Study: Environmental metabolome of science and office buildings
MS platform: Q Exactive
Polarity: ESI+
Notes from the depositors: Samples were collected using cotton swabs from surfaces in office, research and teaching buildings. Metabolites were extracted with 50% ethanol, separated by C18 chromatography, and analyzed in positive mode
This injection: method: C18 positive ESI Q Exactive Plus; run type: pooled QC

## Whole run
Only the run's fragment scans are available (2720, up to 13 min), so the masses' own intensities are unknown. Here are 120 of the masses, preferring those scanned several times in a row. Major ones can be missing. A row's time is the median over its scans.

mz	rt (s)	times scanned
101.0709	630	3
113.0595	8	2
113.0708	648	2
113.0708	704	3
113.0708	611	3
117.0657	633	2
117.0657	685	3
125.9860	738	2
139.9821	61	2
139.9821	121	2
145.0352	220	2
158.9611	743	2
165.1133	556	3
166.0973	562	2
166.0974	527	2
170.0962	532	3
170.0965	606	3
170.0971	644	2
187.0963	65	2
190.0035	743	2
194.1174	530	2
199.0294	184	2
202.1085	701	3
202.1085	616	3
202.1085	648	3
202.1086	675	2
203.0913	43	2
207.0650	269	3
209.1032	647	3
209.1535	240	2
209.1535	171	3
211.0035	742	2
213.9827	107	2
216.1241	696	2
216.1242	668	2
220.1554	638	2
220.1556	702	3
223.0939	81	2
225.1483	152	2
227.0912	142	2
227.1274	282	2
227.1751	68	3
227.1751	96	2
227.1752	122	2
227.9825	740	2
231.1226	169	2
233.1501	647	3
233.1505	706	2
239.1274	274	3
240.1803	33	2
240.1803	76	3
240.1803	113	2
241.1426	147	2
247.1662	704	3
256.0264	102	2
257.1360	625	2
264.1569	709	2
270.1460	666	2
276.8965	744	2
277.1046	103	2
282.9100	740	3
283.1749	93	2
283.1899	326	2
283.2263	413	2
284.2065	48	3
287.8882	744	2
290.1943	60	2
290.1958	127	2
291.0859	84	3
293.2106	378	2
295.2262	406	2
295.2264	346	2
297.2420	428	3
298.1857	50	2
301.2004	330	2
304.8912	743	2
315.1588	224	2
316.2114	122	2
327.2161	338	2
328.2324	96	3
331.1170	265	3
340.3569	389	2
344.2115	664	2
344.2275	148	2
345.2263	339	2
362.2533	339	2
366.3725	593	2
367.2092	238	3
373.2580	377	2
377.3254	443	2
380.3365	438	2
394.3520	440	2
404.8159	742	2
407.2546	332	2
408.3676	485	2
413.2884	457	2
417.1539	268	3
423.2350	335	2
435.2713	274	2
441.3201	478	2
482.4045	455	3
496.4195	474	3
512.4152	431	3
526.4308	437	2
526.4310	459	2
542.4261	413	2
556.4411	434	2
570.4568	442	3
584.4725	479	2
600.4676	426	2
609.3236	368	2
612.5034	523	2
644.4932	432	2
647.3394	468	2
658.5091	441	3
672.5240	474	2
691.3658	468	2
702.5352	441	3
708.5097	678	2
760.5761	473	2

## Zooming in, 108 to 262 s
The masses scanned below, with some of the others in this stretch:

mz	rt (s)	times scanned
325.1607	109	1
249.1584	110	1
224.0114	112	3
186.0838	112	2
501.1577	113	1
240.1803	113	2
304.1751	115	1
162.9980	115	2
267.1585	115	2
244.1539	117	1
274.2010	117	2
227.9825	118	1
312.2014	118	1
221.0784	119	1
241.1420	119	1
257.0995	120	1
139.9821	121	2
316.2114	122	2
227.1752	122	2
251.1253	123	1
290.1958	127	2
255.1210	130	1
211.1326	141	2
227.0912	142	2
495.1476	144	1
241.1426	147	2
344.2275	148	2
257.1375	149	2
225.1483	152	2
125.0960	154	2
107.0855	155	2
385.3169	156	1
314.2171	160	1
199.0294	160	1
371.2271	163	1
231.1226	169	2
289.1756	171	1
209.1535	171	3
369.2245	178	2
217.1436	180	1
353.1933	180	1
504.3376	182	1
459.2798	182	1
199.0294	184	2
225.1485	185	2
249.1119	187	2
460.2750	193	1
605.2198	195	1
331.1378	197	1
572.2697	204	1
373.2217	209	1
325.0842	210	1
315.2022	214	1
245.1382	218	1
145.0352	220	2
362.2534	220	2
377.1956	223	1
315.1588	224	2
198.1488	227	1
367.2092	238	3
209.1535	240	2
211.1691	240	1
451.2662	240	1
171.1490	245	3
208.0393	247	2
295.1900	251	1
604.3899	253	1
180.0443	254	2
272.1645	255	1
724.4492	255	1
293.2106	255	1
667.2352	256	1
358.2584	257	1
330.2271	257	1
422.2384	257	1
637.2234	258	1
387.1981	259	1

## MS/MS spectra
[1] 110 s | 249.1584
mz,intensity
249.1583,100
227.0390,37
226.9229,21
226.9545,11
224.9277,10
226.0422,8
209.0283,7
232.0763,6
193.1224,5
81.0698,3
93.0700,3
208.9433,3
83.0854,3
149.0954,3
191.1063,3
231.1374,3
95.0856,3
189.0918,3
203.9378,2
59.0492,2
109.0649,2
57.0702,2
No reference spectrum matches. Formula: undetermined. By mass alone: 149.0954 C10H13O+, 109.0649 C7H9O+, 95.0856 C7H11+, 93.0700 C7H9+, 83.0854 C6H11+, 81.0698 C6H9+, 59.0492 C3H7O+, 57.0702 C4H9+.

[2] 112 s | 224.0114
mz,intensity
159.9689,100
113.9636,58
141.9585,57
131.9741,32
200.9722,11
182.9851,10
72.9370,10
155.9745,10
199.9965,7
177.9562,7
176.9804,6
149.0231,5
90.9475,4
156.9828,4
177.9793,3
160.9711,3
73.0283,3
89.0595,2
Likely inorganic or metal-containing ion. Estimated probability 0.80.

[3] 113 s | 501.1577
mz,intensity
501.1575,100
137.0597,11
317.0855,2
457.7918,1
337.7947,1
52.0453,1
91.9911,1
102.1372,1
Ion formula probably C20H30NaO13+. Estimated probability 0.74.
Annotated peaks:
137.0597 = C8H9O2+
317.0855 = C13H17O9+
501.1575 = precursor

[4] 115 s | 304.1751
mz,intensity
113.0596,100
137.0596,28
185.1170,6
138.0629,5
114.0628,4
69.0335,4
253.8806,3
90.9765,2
Likely C=C(C)C(=O)OCCOCCOCCOC(=O)C(=C)C (C14H22O6, [M+NH4]+). Estimated probability 0.76.
Annotated peaks:
113.0596 = C6H9O2+
137.0596 = C8H9O2+
185.1170 = C10H17O3+
Chance of each structure for C14H22O6 [M+NH4]+:
C=C(C)C(=O)OCCOCCOCCOC(=O)C(=C)C (0.76)
not listed (0.24)

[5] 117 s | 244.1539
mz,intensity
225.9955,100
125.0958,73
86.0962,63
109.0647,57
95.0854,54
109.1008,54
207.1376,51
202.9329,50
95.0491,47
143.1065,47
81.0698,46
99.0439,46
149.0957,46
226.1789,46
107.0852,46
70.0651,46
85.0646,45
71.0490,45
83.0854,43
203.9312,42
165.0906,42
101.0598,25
The ion is C12H22NO4+. Estimated probability 0.93.
Annotated peaks:
71.0490 = C4H7O+
81.0698 = C6H9+
83.0854 = C6H11+
85.0646 = C5H9O+
95.0491 = C6H7O+
95.0854 = C7H11+
99.0439 = C5H7O2+
101.0598 = C5H9O2+
107.0852 = C8H11+
109.0647 = C7H9O+
109.1008 = C8H13+
125.0958 = C8H13O+
143.1065 = C8H15O2+
149.0957 = C10H13O+
165.0906 = C10H13O2+

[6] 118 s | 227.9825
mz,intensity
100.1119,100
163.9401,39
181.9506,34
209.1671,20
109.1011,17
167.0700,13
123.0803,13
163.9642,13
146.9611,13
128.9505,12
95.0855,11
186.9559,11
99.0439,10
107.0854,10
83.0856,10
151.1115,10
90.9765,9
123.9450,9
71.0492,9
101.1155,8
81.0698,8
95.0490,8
Probably not a sample metabolite as such: iron adduct ion, FeC6H8N2O4+. Estimated probability 0.81.

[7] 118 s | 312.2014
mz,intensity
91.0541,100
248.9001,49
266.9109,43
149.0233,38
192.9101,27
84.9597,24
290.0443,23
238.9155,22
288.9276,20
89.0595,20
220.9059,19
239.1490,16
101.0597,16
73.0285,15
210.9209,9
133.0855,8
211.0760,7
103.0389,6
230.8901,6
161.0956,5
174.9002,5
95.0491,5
Ion formula probably C13H30NO7+. This scan alone may not settle the call.

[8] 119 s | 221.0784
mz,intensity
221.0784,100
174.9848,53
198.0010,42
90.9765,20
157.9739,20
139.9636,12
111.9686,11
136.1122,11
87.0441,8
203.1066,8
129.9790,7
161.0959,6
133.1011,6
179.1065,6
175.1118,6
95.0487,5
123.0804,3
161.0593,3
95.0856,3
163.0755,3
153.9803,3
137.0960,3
Likely formula C10H14O4 ([M+Na]+, ion C10H14NaO4+). Much of the strong signal is not assigned to this ion.

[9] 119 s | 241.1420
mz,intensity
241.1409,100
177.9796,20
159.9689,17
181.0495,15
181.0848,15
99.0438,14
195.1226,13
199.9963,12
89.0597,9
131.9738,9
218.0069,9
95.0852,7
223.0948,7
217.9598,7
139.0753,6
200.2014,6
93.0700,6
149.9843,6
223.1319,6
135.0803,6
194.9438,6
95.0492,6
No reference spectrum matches. Formula: undetermined. Neutral losses: H2O to 223.1319, C6H10O4 to 95.0852. By mass alone: 139.0753 C8H11O2+, 135.0803 C9H11O+, 99.0438 C5H7O2+, 95.0852 C7H11+, 95.0492 C6H7O+, 93.0700 C7H9+, 89.0597 C4H9O2+. Often a marker: 89.0597 (polyethylene glycol unit); isomers are possible.

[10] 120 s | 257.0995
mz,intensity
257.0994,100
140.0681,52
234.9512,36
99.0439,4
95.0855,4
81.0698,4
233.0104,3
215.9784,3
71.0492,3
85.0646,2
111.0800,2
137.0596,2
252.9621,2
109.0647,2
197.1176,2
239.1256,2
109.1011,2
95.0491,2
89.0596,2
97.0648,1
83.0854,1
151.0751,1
The ion is C10H18NaO6+. Another ion of the same compound would help confirm this.

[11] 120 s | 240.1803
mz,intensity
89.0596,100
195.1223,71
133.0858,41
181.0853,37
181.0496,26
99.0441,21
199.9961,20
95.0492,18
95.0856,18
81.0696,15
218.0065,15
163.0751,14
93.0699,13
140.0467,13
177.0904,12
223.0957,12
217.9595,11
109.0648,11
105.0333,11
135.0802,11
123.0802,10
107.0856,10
Likely formula C10H22O5 ([M+NH4]+, ion C10H26NO5+). This scan alone may not settle the call. Estimated probability 0.90.
Annotated peaks:
81.0696 = C6H9+
89.0596 = C4H9O2+
93.0699 = C7H9+
95.0492 = C6H7O+
95.0856 = C7H11+
99.0441 = C5H7O2+
107.0856 = C8H11+
109.0648 = C7H9O+
123.0802 = C8H11O+
195.1223 = C8H19O5+ (C2H7N lost)

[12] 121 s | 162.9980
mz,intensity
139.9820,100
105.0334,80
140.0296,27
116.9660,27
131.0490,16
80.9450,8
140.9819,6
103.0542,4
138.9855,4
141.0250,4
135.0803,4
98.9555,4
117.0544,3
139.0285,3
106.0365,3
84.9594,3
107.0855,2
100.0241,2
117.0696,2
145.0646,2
Likely inorganic or metal-containing ion. This scan alone may not settle the call. Estimated probability 0.78.

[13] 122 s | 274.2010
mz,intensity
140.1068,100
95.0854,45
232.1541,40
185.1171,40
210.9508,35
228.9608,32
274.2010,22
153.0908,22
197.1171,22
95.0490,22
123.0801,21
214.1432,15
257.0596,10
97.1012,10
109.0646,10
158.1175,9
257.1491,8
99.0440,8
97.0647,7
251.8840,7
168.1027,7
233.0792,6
The ion is C14H28NO4+. This scan alone may not settle the call. Estimated probability 0.95.
Annotated peaks:
95.0490 = C6H7O+
95.0854 = C7H11+
97.0647 = C6H9O+
97.1012 = C7H13+
99.0440 = C5H7O2+
109.0646 = C7H9O+
123.0801 = C8H11O+
158.1175 = C8H16NO2+
185.1171 = C10H17O3+ (C4H11NO lost)
197.1171 = C11H17O3+
214.1432 = C11H20NO3+ (C3H8O lost)
232.1541 = C11H22NO4+ (C3H6 lost)
274.2010 = precursor

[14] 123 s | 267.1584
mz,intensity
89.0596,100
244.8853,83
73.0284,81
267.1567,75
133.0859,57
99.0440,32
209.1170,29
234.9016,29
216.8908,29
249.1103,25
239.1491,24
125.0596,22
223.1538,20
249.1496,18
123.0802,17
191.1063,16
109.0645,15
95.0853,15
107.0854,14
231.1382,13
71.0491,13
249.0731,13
Ion formula probably C15H23O4+. This scan alone may not settle the call. Estimated probability 0.74.
Annotated peaks:
71.0491 = C4H7O+
73.0284 = C3H5O2+
95.0853 = C7H11+
99.0440 = C5H7O2+
107.0854 = C8H11+
109.0645 = C7H9O+
123.0802 = C8H11O+
125.0596 = C7H9O2+
191.1063 = C12H15O2+ (C3H8O2 lost)
209.1170 = C12H17O3+ (C3H6O lost)
231.1382 = C15H19O2+ (2 H2O lost)
267.1567 = precursor

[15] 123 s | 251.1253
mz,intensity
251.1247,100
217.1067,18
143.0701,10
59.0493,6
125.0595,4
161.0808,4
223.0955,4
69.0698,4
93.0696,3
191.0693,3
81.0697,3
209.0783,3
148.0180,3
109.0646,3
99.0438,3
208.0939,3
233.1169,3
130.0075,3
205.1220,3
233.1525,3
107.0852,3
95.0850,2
Likely formula C12H20O4 ([M+Na]+, ion C12H20NaO4+). This scan alone may not settle the call. Estimated probability 0.78.
Annotated peaks:
59.0493 = C3H7O+
69.0698 = C5H9+
81.0697 = C6H9+
93.0696 = C7H9+
95.0850 = C7H11+
99.0438 = C5H7O2+
107.0852 = C8H11+
109.0646 = C7H9O+
125.0595 = C7H9O2+
143.0701 = C7H11O3+
161.0808 = C7H13O4+ (C5H7Na lost)
209.0783 = C9H14NaO4+ (C3H6 lost)
251.1247 = precursor

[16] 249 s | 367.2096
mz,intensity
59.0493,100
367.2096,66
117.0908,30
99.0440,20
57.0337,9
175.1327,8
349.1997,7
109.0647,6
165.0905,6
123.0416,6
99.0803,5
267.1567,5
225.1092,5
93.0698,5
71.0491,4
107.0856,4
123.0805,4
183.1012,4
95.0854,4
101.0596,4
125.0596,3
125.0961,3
Ion formula probably C18H32NaO6+. This scan alone may not settle the call. Estimated probability 0.68.
Annotated peaks:
57.0337 = C3H5O+
59.0493 = C3H7O+
71.0491 = C4H7O+
93.0698 = C7H9+
99.0440 = C5H7O2+
99.0803 = C6H11O+
109.0647 = C7H9O+
117.0908 = C6H13O2+
123.0416 = C5H8NaO2+
165.0905 = C10H13O2+
175.1327 = C9H19O3+
225.1092 = C10H18NaO4+
267.1567 = C13H24NaO4+
367.2096 = precursor

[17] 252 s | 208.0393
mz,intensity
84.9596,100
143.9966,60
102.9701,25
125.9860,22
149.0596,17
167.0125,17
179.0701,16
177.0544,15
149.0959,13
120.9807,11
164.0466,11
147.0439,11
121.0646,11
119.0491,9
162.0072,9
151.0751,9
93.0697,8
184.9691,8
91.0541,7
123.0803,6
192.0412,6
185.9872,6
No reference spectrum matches. Formula: undetermined.

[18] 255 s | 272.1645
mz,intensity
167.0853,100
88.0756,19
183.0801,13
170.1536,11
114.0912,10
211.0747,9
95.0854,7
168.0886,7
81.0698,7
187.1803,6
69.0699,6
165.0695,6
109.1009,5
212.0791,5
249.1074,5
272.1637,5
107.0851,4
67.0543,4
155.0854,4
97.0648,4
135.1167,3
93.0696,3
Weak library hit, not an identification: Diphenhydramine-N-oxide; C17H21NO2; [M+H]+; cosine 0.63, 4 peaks. Candidate ion formulas, none certain: C17H22NO2+ 0.46. By mass alone: 114.0912 C6H12NO+, 95.0854 C7H11+, 88.0756 C4H10NO+, 81.0698 C6H9+, 69.0699 C5H9+.

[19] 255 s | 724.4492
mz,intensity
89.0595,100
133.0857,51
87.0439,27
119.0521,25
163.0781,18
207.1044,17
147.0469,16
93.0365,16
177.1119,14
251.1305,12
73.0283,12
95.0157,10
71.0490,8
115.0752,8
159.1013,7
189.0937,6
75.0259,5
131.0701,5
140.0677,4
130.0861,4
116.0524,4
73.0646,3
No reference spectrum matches. Formula: undetermined. By mass alone: 159.1013 C8H15O3+, 133.0857 C6H13O3+, 115.0752 C6H11O2+, 89.0595 C4H9O2+, 87.0439 C4H7O2+, 73.0283 C3H5O2+, 71.0490 C4H7O+. Often a marker: 133.0857 (polyethylene glycol unit), 89.0595 (polyethylene glycol unit); isomers are possible.

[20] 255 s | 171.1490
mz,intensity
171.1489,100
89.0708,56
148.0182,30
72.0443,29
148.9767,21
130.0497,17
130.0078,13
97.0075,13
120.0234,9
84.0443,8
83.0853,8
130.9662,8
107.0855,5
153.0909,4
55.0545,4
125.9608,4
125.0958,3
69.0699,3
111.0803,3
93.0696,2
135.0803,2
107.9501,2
Tentatively 3-Cyclohexyl-1,1-dimethylurea, CN(C)C(=O)NC1CCCCC1 or a related isomer (C9H18N2O, [M+H]+).

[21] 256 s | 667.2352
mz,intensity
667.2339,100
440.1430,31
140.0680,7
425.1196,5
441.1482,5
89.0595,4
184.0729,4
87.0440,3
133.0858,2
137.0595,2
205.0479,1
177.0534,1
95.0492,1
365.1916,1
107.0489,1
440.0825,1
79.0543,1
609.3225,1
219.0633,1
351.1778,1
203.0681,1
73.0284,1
Tentatively COc1cc(C(O)C(CO)Oc2c(OC)cc(C3OCC4C(c5cc(OC)c(O)c(OC)c5)OCC34)cc2OC)cc(OC)c1O or a related isomer (C33H40O13, [M+Na]+). Estimated probability 0.51.
Annotated peaks:
87.0440 = C4H7O2+
89.0595 = C4H9O2+
95.0492 = C6H7O+
133.0858 = C6H13O3+
137.0595 = C8H9O2+
177.0534 = C10H9O3+
425.1196 = C21H22NaO8+
440.1430 = C22H25NaO8+•
667.2339 = precursor
Chance of each structure for C33H40O13 [M+Na]+:
COc1cc(C(O)C(CO)Oc2c(OC)cc(C3OCC4C(c5cc(OC)c(O)c(OC)c5)OCC34)cc2OC)cc(OC)c1O (0.32)
COc1cc(C2OCC3C(c4cc(OC)c(OC(CO)C(O)c5ccc(OC)c(O)c5OC)c(OC)c4)OCC23)cc(OC)c1O (0.21)
not listed (0.47)

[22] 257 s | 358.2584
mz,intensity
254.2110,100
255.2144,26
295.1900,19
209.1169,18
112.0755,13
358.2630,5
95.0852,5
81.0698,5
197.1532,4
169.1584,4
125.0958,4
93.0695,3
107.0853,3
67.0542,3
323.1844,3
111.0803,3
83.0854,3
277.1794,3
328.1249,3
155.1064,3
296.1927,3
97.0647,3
Ion formula probably C19H36NO5+. Estimated probability 0.81.
Annotated peaks:
81.0698 = C6H9+
95.0852 = C7H11+
197.1532 = C12H21O2+
254.2110 = C15H28NO2+
295.1900 = C17H27O4+

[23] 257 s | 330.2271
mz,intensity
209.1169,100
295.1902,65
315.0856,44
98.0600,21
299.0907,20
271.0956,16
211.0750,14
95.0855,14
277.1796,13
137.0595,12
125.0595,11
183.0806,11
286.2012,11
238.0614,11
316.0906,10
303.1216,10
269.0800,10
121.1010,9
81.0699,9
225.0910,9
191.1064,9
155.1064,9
The ion is C17H32NO5+. Much of the strong signal is not assigned to this ion.

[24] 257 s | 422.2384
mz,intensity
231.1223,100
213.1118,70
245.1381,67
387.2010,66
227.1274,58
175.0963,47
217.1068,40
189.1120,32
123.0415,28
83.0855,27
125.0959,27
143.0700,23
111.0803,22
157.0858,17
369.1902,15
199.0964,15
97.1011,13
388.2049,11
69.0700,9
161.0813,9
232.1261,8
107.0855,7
Ion formula probably C19H36NO9+.
Annotated peaks:
69.0700 = C5H9+
83.0855 = C6H11+
97.1011 = C7H13+
107.0855 = C8H11+
111.0803 = C7H11O+
125.0959 = C8H13O+
143.0700 = C7H11O3+
157.0858 = C8H13O3+
161.0813 = C7H13O4+
175.0963 = C8H15O4+
189.1120 = C9H17O4+
199.0964 = C10H15O4+
213.1118 = C11H17O4+
217.1068 = C10H17O5+
227.1274 = C12H19O4+
231.1223 = C11H19O5+
245.1381 = C12H21O5+
369.1902 = C19H29O7+ (2 H2O + NH3 lost)
387.2010 = C19H31O8+ (H2O + NH3 lost)

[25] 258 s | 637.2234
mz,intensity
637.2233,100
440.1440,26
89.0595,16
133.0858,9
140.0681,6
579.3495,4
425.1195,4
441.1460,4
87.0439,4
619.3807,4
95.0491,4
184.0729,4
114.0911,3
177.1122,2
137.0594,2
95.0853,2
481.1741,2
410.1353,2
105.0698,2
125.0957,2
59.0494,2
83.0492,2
Tentatively COc1ccc(C(O)C(CO)Oc2c(OC)cc(C3OCC4C(c5cc(OC)c(O)c(OC)c5)OCC34)cc2OC)cc1O or a related isomer (C32H38O12, [M+Na]+). Estimated probability 0.52.
Annotated peaks:
59.0494 = C3H7O+
83.0492 = C5H7O+
87.0439 = C4H7O2+
89.0595 = C4H9O2+
95.0491 = C6H7O+
95.0853 = C7H11+
105.0698 = C8H9+
125.0957 = C8H13O+
133.0858 = C6H13O3+
137.0594 = C8H9O2+
177.1122 = C8H17O4+
425.1195 = C21H22NaO8+
440.1440 = C22H25NaO8+•
637.2233 = precursor

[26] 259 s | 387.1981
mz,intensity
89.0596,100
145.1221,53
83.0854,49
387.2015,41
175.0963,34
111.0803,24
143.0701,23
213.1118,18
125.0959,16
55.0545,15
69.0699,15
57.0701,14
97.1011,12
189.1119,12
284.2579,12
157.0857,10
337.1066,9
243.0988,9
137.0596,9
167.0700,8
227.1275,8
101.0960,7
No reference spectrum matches. Candidate ion formulas, none certain: C14H31N2O10+ 0.43. By mass alone: 157.0857 C8H13O3+, 145.1221 C8H17O2+, 143.0701 C7H11O3+, 137.0596 C8H9O2+, 125.0959 C8H13O+, 111.0803 C7H11O+, 101.0960 C6H13O+, 97.1011 C7H13+, 89.0596 C4H9O2+, 83.0854 C6H11+, 69.0699 C5H9+, 57.0701 C4H9+, 55.0545 C4H7+. Often a marker: 89.0596 (polyethylene glycol unit); isomers are possible.

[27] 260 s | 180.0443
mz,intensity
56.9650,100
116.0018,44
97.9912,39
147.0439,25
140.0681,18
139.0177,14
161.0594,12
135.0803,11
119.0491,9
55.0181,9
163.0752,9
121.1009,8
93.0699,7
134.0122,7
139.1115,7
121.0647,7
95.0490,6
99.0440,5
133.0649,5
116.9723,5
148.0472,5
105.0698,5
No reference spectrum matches. Formula: undetermined. By mass alone: 55.0181 C3H3O+.

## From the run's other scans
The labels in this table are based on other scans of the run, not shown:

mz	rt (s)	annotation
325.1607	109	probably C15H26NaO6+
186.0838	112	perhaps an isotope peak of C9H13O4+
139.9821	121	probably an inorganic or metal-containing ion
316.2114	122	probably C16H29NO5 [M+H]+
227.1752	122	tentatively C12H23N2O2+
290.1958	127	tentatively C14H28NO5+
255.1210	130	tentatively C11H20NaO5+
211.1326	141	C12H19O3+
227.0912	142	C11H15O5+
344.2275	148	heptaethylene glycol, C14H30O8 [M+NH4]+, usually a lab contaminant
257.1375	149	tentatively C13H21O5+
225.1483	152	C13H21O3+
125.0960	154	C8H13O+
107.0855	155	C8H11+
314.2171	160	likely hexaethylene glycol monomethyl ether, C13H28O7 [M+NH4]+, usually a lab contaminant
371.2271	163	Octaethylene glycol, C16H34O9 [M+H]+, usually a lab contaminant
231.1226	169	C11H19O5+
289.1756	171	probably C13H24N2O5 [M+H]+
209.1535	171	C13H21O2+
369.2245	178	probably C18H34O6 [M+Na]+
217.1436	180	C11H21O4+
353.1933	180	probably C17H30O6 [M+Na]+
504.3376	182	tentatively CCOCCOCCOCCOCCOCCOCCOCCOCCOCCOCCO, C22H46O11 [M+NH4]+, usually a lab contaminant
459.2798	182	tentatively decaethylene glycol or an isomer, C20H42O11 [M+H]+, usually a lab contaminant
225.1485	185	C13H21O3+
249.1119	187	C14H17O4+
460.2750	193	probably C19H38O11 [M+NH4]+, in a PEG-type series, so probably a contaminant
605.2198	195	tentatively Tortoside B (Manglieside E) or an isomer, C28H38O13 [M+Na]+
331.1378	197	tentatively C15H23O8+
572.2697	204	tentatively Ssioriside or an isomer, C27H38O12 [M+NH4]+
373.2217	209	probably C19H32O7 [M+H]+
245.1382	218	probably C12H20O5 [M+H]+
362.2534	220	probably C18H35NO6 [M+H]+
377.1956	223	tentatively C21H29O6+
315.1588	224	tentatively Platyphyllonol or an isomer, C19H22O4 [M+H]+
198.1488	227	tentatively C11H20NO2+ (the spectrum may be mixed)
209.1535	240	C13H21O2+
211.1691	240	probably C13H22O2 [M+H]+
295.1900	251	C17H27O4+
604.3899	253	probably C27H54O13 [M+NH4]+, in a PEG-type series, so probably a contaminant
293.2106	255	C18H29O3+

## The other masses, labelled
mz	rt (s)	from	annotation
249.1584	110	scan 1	no label
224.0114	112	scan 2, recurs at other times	probably an inorganic or metal-containing ion (perhaps background, or a peak's tail)
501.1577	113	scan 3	tentatively C20H30NaO13+
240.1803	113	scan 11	probably C10H22O5 [M+NH4]+
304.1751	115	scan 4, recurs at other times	likely C=C(C)C(=O)OCCOCCOCCOC(=O)C(=C)C, C14H22O6 [M+NH4]+, usually a lab contaminant (perhaps background, or a peak's tail)
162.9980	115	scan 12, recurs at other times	probably an inorganic or metal-containing ion (perhaps background, or a peak's tail)
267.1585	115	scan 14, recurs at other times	tentatively C15H23O4+ (perhaps background, or a peak's tail)
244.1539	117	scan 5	C12H22NO4+
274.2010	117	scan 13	probably C14H28NO4+
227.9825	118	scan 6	probably an iron adduct ion
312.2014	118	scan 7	tentatively C13H30NO7+
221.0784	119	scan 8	probably C10H14O4 [M+Na]+ (the spectrum may be mixed)
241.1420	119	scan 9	no label
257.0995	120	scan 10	probably C10H18NaO6+
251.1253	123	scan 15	probably C12H20O4 [M+Na]+
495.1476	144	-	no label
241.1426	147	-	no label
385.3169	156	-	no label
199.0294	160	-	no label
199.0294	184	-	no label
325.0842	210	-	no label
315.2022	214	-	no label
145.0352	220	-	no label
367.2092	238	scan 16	tentatively C18H32NaO6+
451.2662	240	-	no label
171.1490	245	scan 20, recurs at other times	tentatively 3-Cyclohexyl-1,1-dimethylurea or an isomer, C9H18N2O [M+H]+ (perhaps background, or a peak's tail)
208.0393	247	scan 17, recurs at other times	no label (perhaps background, or a peak's tail)
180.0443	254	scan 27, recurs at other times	no label (perhaps background, or a peak's tail)
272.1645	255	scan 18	no label
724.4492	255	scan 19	no label
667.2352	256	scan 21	tentatively COc1cc(C(O)C(CO)Oc2c(OC)cc(C3OCC4C(c5cc(OC)c(O)c(OC)c5)OCC34)cc2OC)cc(OC)c1O or an isomer, C33H40O13 [M+Na]+
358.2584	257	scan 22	tentatively C19H36NO5+
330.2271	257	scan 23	probably C17H32NO5+ (the spectrum may be mixed)
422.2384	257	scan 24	tentatively C19H36NO9+
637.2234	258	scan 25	tentatively COc1ccc(C(O)C(CO)Oc2c(OC)cc(C3OCC4C(c5cc(OC)c(O)c(OC)c5)OCC34)cc2OC)cc1O or an isomer, C32H38O12 [M+Na]+
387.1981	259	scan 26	no label